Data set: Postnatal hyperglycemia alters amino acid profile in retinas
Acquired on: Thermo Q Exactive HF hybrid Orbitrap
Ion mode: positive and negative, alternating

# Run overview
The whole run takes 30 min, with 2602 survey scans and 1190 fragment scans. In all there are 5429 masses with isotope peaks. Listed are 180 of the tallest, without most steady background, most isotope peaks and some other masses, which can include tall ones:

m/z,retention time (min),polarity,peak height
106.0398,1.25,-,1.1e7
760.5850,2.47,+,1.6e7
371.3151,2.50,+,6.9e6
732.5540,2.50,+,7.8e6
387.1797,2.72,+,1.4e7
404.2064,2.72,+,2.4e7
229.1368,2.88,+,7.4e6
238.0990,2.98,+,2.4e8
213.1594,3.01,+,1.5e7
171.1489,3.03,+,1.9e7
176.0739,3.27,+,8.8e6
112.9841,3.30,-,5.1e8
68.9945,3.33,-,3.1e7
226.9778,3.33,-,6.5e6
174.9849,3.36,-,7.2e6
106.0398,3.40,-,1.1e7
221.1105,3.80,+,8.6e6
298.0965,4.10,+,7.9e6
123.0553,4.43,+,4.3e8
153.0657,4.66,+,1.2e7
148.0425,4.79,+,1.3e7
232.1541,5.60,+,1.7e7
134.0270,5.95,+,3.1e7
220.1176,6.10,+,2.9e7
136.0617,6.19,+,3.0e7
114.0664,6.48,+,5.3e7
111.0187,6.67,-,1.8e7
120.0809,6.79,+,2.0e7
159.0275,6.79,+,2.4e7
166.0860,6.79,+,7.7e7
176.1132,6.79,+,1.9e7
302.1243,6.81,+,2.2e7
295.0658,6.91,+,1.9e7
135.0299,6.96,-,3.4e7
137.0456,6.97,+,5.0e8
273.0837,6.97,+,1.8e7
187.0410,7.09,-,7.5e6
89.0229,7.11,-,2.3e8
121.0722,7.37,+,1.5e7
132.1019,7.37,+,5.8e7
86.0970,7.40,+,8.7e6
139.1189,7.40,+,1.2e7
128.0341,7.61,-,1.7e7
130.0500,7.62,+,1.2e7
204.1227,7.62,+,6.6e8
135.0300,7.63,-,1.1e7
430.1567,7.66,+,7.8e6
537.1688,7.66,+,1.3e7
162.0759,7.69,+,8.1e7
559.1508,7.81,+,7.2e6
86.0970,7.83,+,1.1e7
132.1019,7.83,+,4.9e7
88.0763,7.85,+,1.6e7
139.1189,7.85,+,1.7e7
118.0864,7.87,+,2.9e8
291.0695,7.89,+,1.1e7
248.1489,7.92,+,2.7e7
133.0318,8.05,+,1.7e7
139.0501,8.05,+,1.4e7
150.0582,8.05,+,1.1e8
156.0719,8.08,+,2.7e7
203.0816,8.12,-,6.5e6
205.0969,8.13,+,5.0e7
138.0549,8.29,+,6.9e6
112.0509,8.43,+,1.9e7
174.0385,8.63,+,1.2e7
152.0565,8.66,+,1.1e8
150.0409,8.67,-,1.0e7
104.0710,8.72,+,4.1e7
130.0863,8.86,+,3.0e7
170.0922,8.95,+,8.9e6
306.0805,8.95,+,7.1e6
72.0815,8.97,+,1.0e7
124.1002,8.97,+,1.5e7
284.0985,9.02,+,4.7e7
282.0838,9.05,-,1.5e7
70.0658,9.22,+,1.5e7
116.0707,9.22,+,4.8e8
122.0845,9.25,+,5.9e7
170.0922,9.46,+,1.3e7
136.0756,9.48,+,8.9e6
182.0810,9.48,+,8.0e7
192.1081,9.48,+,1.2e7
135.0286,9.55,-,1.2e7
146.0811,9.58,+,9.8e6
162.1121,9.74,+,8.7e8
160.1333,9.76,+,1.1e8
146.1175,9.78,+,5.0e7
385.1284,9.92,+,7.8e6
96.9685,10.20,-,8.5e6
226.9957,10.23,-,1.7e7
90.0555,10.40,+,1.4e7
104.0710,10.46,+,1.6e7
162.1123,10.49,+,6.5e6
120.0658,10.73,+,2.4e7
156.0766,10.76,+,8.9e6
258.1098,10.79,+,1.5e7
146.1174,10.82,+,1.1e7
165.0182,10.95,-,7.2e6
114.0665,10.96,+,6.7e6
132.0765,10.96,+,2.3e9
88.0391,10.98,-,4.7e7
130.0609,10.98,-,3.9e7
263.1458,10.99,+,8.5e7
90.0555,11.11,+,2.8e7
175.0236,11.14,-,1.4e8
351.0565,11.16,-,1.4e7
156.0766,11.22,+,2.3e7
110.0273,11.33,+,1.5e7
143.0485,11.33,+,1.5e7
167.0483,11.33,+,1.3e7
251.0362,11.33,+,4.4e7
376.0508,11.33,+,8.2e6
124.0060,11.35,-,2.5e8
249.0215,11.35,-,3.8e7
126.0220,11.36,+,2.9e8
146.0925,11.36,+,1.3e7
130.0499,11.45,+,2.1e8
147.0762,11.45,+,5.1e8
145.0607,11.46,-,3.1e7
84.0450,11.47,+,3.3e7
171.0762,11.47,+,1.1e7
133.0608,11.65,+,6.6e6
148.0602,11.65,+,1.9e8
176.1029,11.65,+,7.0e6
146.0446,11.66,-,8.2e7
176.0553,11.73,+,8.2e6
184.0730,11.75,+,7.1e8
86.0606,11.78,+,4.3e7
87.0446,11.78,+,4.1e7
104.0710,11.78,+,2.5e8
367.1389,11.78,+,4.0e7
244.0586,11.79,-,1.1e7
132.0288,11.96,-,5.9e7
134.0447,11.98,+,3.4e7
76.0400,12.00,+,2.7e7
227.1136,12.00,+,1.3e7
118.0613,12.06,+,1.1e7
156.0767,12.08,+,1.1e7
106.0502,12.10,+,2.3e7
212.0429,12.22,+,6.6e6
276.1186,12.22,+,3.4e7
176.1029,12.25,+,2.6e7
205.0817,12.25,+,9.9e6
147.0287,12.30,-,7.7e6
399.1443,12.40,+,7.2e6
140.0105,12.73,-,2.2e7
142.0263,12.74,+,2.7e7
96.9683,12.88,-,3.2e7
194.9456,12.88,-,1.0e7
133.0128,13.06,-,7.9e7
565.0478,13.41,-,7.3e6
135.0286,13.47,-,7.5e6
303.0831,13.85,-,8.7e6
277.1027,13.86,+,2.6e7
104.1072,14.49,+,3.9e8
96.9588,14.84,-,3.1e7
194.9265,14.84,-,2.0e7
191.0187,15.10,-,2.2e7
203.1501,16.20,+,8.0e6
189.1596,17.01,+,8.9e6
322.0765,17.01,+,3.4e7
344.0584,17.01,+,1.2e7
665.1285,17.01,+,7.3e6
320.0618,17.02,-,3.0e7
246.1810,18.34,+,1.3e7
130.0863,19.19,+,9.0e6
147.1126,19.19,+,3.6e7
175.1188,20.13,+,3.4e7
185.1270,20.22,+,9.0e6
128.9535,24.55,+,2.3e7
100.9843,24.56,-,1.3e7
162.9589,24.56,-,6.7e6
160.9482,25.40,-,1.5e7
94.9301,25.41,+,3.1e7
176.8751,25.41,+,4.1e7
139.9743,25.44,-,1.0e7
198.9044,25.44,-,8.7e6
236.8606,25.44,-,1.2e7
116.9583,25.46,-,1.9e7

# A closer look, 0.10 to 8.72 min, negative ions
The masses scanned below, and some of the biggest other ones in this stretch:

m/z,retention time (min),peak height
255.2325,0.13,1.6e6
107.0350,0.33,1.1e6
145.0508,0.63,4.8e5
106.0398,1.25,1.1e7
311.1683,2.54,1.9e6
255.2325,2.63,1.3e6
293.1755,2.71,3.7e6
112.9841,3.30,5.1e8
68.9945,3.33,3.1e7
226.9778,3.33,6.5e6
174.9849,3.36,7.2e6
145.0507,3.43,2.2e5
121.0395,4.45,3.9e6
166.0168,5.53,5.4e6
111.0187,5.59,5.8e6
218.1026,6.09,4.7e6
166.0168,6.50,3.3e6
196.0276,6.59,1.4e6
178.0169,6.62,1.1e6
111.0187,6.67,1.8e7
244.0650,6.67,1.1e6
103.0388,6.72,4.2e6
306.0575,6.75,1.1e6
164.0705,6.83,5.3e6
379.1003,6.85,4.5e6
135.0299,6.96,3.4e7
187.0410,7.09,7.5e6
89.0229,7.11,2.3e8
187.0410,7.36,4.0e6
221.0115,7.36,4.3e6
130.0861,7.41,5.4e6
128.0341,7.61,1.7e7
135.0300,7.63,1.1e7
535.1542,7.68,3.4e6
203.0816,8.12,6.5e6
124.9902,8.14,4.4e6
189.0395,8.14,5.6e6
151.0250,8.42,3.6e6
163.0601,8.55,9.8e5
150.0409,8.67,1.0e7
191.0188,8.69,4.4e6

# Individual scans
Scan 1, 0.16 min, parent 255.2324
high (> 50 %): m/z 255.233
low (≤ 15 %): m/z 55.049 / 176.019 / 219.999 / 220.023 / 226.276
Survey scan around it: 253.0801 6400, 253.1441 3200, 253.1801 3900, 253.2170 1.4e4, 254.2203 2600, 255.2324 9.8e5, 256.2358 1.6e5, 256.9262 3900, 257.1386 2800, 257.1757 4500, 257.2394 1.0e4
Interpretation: Tentative composition C16H31O2-.

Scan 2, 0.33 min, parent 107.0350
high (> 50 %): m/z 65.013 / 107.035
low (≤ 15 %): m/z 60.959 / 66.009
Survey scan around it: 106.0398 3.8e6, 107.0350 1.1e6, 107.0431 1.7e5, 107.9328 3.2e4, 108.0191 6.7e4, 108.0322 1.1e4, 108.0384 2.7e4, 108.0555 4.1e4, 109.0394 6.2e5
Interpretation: Tentative composition C3H7O4-. Some main peaks are unassigned, so the spectrum may be mixed.

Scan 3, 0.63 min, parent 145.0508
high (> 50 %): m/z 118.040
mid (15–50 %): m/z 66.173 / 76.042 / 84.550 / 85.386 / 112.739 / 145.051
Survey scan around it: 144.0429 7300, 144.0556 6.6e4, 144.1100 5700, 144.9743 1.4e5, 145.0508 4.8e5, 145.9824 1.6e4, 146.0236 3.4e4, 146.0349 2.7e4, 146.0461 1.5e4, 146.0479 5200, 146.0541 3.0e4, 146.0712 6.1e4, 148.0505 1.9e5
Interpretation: Tentative composition C6H9O4-. A better scan would help confirm this. Some main peaks are unassigned, so the spectrum may be mixed.

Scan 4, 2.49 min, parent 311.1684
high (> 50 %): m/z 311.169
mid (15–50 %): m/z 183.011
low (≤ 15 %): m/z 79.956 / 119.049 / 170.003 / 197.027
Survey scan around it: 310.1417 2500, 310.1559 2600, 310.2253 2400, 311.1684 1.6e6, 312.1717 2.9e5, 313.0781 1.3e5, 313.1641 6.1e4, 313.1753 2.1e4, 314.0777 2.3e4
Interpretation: Composition C17H27O3S-; not identified further. A better scan would help confirm this.

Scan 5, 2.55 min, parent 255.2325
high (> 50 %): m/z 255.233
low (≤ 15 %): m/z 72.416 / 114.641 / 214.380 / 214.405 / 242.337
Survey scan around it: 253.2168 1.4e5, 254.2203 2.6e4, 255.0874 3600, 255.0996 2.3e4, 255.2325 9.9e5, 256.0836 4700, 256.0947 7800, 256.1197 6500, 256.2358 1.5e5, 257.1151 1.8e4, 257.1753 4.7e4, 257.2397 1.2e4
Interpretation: Tentative composition C16H31O2-. A better scan would help confirm this.

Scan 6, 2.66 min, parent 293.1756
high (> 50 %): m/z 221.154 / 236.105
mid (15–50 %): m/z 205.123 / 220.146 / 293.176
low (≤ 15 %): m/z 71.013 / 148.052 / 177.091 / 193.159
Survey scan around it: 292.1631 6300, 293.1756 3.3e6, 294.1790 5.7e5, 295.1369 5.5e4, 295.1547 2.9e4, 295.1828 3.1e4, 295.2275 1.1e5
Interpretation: Tentative composition C17H25O4-. This spectrum alone may not be enough to confirm it.

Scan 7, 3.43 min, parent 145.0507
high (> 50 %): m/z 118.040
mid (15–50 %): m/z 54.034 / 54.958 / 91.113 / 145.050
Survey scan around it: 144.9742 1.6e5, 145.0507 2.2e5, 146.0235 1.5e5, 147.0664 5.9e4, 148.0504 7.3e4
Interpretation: Tentative composition C6H9O4-. Some main peaks are unassigned, so the spectrum may be mixed.

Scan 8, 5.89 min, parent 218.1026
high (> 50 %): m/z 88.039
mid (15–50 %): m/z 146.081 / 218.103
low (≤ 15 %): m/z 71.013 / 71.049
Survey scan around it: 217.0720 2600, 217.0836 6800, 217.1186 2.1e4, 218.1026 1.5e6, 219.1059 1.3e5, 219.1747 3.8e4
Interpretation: C9H17NO5, seen as [M-H]-; assigned to pantothenic acid, CC(C)(CO)C(O)C(=O)NCCC(=O)O.

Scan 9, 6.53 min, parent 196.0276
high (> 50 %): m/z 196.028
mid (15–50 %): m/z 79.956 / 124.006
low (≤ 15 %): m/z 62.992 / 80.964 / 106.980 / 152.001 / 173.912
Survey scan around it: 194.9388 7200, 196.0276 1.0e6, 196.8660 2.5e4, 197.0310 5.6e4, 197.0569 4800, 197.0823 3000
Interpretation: Ion C5H10NO5S-, likely [M-H]- of C5H11NO5S; structure open.

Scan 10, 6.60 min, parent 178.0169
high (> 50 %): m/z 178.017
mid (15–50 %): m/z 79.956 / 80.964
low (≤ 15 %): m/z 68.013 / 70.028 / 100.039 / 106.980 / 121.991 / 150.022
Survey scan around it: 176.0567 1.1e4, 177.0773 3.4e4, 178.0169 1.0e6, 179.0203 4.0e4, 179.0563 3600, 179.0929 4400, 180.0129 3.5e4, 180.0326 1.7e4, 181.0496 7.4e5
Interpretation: Ion C5H8NO4S-, likely [M-H]- of C5H9NO4S; structure open.

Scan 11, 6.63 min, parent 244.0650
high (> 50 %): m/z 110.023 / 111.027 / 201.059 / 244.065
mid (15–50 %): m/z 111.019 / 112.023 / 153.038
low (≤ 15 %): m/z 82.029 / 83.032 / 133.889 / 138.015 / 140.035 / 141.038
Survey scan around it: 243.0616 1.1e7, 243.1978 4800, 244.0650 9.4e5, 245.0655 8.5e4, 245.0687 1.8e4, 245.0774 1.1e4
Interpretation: Losses from the precursor: HNCO to 201.059, C5H8O4 to 112.023.

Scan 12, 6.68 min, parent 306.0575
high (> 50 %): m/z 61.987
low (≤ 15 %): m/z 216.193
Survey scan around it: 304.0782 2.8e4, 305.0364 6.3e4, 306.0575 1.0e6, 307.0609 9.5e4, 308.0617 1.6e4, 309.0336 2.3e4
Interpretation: Reads as inorganic or metal-containing ion.

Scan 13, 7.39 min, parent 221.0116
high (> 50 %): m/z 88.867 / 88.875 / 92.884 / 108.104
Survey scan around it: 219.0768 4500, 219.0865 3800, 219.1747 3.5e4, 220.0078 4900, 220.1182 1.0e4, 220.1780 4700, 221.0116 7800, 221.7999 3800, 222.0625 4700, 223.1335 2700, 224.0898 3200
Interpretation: Reads as inorganic or metal-containing ion.

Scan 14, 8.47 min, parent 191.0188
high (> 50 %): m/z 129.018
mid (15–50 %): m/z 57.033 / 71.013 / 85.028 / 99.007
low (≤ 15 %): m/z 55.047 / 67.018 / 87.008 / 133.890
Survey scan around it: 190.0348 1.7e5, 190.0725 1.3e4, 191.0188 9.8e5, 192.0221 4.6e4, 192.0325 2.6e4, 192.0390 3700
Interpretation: Composition C6H7O7-; not identified further.

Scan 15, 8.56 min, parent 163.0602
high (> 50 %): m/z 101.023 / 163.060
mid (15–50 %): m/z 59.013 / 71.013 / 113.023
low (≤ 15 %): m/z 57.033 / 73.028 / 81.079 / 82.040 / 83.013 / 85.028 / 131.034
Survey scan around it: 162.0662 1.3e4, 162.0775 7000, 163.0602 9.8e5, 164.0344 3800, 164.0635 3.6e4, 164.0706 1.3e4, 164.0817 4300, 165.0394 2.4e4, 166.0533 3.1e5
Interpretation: Composition C6H11O5-; not identified further.

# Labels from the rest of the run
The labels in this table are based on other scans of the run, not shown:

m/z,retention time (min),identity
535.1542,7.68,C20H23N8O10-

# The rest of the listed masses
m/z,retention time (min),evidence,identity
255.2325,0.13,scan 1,tentatively C16H31O2-
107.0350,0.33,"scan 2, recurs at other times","tentatively C3H7O4- (the spectrum may be mixed) (perhaps background, or a peak's tail)"
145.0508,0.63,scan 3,tentatively C6H9O4- (the spectrum may be mixed)
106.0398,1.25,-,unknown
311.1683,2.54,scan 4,probably C17H27O3S-
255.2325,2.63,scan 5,tentatively C16H31O2-
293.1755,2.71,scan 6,tentatively C17H25O4-
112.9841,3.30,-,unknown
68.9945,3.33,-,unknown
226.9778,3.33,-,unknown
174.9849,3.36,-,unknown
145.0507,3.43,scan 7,tentatively C6H9O4- (the spectrum may be mixed)
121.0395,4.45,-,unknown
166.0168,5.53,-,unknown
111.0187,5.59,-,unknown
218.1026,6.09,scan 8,"likely pantothenic acid, C9H17NO5 [M-H]-"
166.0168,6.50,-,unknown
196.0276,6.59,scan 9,probably C5H11NO5S [M-H]-
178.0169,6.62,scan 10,probably C5H9NO4S [M-H]-
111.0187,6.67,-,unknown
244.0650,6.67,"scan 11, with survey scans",probably an isotope peak of 243.0617
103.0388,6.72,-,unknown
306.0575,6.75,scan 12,probably an inorganic or metal-containing ion
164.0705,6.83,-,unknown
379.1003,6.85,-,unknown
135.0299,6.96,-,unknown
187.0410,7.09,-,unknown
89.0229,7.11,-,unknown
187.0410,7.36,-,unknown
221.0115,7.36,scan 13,probably an inorganic or metal-containing ion
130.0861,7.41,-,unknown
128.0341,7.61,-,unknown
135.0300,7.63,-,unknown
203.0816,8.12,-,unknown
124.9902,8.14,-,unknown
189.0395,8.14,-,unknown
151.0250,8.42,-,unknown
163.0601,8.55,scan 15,probably C6H11O5-
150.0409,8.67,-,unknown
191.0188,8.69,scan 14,probably C6H7O7-